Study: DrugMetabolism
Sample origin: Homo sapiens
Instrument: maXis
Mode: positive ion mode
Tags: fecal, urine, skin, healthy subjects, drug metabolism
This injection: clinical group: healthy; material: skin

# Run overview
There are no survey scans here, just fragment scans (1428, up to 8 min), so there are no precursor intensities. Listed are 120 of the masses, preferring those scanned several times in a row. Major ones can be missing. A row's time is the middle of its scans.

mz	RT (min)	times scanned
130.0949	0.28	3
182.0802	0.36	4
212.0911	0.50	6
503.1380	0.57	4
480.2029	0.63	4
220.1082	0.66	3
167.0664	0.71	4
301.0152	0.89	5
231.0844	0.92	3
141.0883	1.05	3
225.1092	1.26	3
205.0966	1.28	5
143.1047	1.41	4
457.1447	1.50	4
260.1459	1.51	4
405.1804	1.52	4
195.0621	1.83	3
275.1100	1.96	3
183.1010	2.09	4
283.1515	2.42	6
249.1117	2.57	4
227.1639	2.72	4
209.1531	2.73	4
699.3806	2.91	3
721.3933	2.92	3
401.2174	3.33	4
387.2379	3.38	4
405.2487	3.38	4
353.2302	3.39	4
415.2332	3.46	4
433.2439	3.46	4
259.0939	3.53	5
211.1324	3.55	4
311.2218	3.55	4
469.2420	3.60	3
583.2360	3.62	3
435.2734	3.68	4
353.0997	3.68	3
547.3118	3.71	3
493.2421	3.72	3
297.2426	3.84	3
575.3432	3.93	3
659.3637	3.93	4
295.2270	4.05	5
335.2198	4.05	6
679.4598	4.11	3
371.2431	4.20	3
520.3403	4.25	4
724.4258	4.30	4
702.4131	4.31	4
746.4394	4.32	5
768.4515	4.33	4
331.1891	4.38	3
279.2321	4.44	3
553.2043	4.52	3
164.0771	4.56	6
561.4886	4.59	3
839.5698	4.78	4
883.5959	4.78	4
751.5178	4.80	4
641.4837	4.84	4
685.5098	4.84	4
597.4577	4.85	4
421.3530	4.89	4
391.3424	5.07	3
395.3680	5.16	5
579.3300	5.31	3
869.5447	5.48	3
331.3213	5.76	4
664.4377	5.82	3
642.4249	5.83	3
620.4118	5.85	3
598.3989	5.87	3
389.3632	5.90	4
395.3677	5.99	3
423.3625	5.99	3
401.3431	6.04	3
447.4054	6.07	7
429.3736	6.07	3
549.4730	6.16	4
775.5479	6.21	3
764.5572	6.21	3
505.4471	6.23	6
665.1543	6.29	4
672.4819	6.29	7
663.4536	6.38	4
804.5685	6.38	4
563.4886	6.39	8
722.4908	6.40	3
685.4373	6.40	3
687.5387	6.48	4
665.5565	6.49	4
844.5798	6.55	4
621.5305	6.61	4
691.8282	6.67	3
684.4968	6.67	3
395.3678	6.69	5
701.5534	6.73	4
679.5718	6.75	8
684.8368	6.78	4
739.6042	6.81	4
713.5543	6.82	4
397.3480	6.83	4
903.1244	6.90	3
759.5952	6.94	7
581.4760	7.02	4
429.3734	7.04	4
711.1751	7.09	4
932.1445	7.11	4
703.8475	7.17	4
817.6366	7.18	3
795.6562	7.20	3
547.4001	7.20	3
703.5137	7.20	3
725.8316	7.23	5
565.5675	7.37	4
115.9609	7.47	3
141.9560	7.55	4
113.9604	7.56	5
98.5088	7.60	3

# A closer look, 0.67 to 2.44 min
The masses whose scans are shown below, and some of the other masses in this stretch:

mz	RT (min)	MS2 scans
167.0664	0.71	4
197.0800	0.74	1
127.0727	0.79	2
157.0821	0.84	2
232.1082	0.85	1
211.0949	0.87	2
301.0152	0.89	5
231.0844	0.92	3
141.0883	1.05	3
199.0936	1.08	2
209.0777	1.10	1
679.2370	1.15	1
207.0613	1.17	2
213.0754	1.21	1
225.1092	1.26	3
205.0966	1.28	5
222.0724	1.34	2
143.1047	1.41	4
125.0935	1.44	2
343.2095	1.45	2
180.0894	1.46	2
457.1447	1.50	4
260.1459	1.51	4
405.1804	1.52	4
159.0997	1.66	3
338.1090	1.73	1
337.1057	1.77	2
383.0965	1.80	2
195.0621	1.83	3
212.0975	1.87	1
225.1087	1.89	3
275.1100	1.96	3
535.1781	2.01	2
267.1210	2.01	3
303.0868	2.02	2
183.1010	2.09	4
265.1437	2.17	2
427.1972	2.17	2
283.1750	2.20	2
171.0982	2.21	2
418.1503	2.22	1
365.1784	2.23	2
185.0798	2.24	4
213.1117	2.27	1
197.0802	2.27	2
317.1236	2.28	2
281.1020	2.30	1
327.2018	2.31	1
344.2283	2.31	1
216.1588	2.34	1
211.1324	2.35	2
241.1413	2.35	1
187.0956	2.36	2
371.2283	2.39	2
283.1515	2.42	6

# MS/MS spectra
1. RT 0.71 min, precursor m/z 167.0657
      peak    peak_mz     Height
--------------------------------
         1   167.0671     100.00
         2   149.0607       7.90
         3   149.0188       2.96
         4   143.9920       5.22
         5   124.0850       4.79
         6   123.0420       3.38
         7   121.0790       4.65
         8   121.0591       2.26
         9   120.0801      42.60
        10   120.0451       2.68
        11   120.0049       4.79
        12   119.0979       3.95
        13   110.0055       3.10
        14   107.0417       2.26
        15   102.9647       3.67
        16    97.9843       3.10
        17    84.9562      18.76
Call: Ion formula probably C4H11N2O5+. Another ion of the same compound would help confirm this.

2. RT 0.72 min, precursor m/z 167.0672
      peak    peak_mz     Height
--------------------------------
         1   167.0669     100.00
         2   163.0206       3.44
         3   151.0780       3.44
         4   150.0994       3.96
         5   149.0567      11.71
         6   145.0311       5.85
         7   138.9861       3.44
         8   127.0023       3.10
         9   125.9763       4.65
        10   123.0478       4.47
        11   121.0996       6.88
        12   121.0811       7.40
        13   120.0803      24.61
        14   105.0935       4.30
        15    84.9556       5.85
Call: Neutral losses: H2O to 149.0567.

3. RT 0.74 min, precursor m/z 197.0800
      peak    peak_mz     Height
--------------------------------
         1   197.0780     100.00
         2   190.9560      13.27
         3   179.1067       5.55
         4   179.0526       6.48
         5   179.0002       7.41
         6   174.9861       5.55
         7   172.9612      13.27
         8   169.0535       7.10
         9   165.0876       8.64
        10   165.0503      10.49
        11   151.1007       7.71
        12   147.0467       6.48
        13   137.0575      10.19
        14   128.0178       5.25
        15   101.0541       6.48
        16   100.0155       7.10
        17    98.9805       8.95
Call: Ion formula probably C10H13O4+. May be an in-source fragment.

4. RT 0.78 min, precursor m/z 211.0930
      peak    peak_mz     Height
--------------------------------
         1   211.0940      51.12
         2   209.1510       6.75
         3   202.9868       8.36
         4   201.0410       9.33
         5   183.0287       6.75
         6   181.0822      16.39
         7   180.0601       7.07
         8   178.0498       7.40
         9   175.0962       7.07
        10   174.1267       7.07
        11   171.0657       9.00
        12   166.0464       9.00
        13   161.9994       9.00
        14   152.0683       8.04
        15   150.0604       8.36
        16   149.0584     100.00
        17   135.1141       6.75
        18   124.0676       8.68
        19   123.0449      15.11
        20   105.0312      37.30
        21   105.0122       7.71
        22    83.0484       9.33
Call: Ion formula probably C9H16NaO4+. This scan alone may not settle the call.

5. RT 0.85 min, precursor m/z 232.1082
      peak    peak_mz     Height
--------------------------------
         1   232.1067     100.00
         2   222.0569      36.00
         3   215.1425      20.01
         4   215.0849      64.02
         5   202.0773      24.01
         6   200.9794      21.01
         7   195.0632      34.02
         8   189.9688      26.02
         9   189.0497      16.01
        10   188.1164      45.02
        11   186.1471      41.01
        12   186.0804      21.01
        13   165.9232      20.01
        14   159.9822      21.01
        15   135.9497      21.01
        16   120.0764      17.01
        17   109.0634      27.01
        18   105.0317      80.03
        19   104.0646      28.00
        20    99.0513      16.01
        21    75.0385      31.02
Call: Ion formula probably C12H14N3O2+.

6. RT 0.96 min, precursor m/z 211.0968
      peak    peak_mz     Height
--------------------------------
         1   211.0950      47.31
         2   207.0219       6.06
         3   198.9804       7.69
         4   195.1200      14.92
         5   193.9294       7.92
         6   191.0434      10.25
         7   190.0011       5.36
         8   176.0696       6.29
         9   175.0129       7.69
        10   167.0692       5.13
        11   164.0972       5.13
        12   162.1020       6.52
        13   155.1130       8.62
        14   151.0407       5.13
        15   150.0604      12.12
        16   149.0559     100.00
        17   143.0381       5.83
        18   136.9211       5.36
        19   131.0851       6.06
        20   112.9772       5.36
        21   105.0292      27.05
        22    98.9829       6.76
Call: Ion formula probably C11H15O4+. Some main peaks are unassigned, so the spectrum may be mixed.

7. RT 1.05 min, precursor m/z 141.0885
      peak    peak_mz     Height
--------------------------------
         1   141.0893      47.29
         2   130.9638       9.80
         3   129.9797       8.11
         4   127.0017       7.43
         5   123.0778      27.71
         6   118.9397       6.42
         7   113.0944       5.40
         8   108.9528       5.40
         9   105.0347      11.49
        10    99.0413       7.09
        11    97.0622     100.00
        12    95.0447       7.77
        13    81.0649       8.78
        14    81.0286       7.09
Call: Ion formula probably C6H14NaO2+. This scan alone may not settle the call. Estimated probability 0.74.
Structure candidates for C6H14O2 [M+Na]+, most likely first: 0.13 2-Butoxyethanol, CCCCOCCO | 0.87 none of these
Peaks: 141.0893 precursor | 123.0778 C6H12NaO+ (loss of H2O) | 99.0413 C3H8NaO2+ (loss of C3H6) | 97.0622 C4H10NaO+ (loss of C2H4O) | 95.0447 C4H8NaO+ (loss of C2H6O)

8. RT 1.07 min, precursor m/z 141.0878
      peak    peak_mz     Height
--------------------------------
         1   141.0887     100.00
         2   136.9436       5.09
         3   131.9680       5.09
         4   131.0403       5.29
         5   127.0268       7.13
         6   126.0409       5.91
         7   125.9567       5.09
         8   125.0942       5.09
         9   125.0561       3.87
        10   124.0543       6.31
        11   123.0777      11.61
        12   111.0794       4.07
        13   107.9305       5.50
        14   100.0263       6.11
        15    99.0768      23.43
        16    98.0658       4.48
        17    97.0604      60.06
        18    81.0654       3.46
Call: Ion formula probably C6H14NaO2+. This scan alone may not settle the call. Estimated probability 0.76.
Structure candidates for C6H14O2 [M+Na]+, most likely first: 0.15 2-Butoxyethanol, CCCCOCCO | 0.85 none of these
Peaks: 141.0887 precursor | 125.0561 C5H10NaO2+ (loss of CH4) | 123.0777 C6H12NaO+ (loss of H2O) | 97.0604 C4H10NaO+ (loss of C2H4O)

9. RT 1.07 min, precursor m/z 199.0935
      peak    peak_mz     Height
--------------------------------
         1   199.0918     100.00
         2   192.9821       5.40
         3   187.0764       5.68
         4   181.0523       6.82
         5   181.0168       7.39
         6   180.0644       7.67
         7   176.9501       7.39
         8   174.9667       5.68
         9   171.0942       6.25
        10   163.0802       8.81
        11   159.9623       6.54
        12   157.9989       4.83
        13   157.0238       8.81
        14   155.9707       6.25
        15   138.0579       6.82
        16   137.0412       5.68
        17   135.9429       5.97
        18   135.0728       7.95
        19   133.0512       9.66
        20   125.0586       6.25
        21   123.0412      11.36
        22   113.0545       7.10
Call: Ion formula probably C8H16NaO4+. Another ion of the same compound would help confirm this.

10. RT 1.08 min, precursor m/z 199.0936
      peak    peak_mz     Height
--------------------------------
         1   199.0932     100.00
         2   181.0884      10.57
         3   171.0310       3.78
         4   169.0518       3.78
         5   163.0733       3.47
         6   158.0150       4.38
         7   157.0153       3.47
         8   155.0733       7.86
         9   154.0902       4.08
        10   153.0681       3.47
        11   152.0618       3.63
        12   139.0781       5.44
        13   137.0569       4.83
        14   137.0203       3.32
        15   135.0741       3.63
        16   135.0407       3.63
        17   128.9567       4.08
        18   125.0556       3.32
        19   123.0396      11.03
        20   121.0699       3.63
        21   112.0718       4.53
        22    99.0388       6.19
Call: Ion formula probably C8H16NaO4+. Another ion of the same compound would help confirm this.

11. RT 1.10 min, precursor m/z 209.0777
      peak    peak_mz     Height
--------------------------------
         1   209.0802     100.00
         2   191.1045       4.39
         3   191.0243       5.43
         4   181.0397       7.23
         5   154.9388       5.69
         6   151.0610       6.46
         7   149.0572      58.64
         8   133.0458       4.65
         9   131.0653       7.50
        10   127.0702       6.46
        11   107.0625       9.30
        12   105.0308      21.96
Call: Neutral losses: C2H4O2 to 149.0572.

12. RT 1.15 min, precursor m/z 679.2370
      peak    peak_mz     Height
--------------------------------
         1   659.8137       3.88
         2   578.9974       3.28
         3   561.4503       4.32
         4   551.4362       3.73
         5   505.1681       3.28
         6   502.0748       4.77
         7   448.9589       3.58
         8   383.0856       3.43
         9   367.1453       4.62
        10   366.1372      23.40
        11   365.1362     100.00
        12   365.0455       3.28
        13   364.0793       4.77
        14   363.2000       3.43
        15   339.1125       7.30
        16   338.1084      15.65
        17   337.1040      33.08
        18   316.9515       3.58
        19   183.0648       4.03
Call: Ion formula probably C35H35N8O5S+. This scan alone may not settle the call. Estimated probability 0.54.
Structure candidates for C35H34N8O5S [M+H]+, most likely first: 0.13 [C-]#[N+]C(=Cc1cc2c(s1)-c1ccc(N(C)CCOC(=O)NCc3ccc(COc4nc(N)nc5nc[nH]c45)cc3)cc1C2(C)C)C(=O)OC | 0.06 COC(=O)C(C#N)=Cc1cc2c(s1)-c1ccc(N(C)CCOC(=O)NCc3ccc(COc4nc(N)nc5nc[nH]c45)cc3)cc1C2(C)C | 0.81 none of these
Peaks: 502.0748 C30H16NO5S+ (loss of C5H19N7)

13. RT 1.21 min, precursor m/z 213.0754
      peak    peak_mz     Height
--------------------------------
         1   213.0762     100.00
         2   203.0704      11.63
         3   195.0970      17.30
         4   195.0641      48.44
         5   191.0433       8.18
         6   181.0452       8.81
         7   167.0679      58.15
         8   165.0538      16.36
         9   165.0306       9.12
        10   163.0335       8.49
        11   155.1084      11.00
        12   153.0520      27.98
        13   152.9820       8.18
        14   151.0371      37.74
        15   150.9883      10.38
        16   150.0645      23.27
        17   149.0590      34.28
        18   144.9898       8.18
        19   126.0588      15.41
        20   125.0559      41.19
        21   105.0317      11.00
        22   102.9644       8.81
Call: Ion formula C10H13O5+; adduct and structure open.

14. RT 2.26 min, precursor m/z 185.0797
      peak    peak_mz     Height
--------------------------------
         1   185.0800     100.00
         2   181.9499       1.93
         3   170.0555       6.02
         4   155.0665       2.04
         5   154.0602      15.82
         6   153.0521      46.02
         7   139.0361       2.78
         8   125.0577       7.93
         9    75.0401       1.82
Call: Ion formula C9H13O4+; adduct and structure open. This scan alone may not settle the call.

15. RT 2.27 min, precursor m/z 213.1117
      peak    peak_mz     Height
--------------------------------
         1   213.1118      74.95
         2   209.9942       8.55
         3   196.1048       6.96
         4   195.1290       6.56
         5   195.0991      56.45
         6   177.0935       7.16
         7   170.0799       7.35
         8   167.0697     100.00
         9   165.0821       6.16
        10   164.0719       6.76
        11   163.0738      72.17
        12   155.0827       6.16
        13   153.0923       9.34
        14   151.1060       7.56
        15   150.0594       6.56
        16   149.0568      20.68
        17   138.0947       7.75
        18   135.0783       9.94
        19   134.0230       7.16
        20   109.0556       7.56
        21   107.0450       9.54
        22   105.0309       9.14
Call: C11H17O4+; most likely C11H16O4 as [M+H]+. No structure assigned. Estimated probability 0.80.
Structure candidates for C11H16O4 [M+H]+, most likely first: 0.22 4-(3-hydroxypropyl)-2,6-dimethoxyphenol, COc1cc(CCCO)cc(OC)c1O | 0.07 6-(2-hydroxyethyl)-3,4-dimethoxy-2-methylphenol, COc1cc(CCO)c(O)c(C)c1OC | 0.71 none of these
Peaks: 213.1118 precursor | 195.0991 C11H15O3+ (loss of H2O) | 167.0697 C9H11O3+ (loss of C2H6O) | 163.0738 C10H11O2+ | 135.0783 C9H11O+ (loss of C2H6O3)

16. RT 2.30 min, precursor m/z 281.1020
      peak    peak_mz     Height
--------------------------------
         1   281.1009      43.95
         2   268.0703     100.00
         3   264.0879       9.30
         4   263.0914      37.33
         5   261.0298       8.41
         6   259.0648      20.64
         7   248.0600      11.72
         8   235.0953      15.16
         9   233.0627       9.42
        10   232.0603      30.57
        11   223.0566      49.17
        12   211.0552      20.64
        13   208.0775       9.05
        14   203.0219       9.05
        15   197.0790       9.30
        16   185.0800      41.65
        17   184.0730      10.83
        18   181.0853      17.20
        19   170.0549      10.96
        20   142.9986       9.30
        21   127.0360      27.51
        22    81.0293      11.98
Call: Ion formula probably C14H17O6+. May be an in-source fragment. Some main peaks are unassigned, so the spectrum may be mixed.

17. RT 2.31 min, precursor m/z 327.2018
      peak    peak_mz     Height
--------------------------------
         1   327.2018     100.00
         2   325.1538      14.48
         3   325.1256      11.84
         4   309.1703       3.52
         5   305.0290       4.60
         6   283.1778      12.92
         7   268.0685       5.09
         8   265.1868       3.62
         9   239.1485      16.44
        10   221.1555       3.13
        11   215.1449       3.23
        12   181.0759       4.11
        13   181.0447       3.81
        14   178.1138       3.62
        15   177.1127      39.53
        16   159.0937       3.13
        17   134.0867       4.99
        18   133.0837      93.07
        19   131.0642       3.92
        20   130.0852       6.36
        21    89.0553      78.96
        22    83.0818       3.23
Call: Tentatively heptaethylene glycol, OCCOCCOCCOCCOCCOCCOCCO (C14H30O8, [M+H]+). This scan alone may not settle the call. Estimated probability 0.52.
Structure candidates for C14H30O8 [M+H]+, most likely first: 0.52 heptaethylene glycol, OCCOCCOCCOCCOCCOCCOCCO | 0.48 none of these
Peaks: 327.2018 precursor | 239.1485 C10H23O6+ (loss of C4H8O2) | 177.1127 C8H17O4+ (loss of C6H14O4) | 133.0837 C6H13O3+ (loss of C8H18O5)

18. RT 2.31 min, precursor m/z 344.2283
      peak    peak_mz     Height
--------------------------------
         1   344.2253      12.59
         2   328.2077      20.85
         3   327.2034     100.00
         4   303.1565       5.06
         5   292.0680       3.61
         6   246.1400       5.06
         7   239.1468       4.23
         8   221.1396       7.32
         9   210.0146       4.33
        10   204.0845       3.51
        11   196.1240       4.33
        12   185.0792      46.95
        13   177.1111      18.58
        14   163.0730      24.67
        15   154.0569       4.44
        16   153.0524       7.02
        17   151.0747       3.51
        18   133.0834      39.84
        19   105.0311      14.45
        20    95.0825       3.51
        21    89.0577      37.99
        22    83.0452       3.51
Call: Appears at about the same time as scan 17, and together they fit one molecule, C14H30O8, as [M+H]+ there and [M+NH4]+ here. That would make the ion C14H34NO8+.

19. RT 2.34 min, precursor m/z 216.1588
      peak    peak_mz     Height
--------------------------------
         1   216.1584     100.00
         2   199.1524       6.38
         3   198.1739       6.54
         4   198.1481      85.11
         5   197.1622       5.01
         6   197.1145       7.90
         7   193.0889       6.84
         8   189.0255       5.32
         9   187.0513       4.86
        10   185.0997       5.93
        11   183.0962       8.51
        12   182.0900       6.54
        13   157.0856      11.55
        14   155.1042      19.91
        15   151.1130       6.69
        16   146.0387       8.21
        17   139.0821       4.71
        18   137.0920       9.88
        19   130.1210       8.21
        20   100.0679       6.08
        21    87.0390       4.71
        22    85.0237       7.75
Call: C11H22NO3+; most likely C11H21NO3 as [M+H]+. No structure assigned. Estimated probability 0.72.
Peaks: 216.1584 precursor | 198.1481 C11H20NO2+ (loss of H2O) | 157.0856 C8H13O3+ (loss of C3H9N) | 130.1210 C7H16NO+ (loss of C4H6O2)

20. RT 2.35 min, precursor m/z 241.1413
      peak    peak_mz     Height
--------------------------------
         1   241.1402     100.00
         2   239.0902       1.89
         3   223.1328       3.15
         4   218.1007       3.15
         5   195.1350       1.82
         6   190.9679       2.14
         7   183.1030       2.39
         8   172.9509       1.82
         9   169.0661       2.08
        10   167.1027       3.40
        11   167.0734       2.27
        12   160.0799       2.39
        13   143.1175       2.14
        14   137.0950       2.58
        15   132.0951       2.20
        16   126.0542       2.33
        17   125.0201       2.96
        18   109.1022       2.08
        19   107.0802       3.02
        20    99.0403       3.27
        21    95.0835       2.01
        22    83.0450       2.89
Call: Ion formula probably C13H21O4+. This spectrum alone may not be enough to confirm it.

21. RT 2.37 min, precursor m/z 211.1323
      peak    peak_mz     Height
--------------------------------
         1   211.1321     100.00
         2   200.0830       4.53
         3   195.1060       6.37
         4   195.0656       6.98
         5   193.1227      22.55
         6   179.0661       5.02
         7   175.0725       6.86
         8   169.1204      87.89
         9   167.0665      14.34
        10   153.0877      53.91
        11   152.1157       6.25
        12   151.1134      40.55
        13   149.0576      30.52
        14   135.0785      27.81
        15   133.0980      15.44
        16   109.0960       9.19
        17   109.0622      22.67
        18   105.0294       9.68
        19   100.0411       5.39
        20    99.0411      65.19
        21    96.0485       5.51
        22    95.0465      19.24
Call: Ion formula C12H19O3+; adduct and structure open. This scan alone may not settle the call.

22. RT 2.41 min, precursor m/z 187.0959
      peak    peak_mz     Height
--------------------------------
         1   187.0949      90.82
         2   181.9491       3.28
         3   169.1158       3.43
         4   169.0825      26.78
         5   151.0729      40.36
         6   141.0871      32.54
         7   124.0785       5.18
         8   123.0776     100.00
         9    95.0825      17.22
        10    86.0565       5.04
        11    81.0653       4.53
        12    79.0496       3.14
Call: Ion formula C9H15O4+; adduct and structure open. This scan alone may not settle the call.

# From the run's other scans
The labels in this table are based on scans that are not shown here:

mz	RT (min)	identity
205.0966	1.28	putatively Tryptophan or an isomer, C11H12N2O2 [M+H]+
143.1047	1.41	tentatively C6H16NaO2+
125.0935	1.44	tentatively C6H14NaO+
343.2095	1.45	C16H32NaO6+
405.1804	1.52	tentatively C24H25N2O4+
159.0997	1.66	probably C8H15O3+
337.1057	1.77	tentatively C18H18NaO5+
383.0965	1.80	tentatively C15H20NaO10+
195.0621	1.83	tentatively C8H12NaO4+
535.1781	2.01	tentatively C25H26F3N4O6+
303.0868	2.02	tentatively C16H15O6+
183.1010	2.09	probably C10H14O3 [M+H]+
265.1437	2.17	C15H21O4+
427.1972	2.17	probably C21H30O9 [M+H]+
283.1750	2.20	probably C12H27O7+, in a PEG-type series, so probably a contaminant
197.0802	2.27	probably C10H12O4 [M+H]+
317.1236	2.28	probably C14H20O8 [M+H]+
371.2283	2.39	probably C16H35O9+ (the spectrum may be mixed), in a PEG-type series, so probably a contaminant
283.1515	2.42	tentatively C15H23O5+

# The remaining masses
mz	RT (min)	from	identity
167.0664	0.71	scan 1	tentatively C4H11N2O5+
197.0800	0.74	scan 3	tentatively C10H13O4+
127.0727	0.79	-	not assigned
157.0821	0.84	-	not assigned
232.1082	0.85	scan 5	tentatively C12H14N3O2+
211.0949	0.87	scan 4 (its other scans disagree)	tentatively C9H16NaO4+
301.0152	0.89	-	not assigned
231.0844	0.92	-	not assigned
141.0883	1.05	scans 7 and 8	tentatively C6H14NaO2+
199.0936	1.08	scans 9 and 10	tentatively C8H16NaO4+
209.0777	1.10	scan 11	not assigned
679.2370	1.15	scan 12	tentatively C35H35N8O5S+
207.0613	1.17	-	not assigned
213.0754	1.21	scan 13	probably C10H13O5+
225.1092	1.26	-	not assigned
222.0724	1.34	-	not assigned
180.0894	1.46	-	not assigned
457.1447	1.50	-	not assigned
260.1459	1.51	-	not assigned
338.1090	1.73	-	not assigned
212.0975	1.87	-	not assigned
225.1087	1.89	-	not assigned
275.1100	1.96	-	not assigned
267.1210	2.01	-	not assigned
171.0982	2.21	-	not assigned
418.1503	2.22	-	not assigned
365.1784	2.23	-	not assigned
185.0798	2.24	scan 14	probably C9H13O4+
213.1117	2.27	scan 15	probably C11H16O4 [M+H]+
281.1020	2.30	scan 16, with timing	probably [M+H-2H2O]+ of the molecule that gives 317.1236 (C14H20O8)
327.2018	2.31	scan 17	tentatively heptaethylene glycol, C14H30O8 [M+H]+, usually a lab contaminant
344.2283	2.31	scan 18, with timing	probably [M+NH4]+ of the molecule that gives 327.2018 (tentatively heptaethylene glycol), usually a lab contaminant
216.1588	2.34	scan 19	probably C11H21NO3 [M+H]+
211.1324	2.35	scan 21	probably C12H19O3+
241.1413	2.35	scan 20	tentatively C13H21O4+
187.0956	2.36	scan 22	probably C9H15O4+

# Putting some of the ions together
- At 2.28 min, 2 masses probably come from one molecule, C14H20O8: 317.1236 [M+H]+ and 281.1020 [M+H-2H2O]+.
- At 2.31 min, 2 masses probably come from one molecule, tentatively heptaethylene glycol (C14H30O8), usually a lab contaminant: 327.2018 [M+H]+ and 344.2283 [M+NH4]+.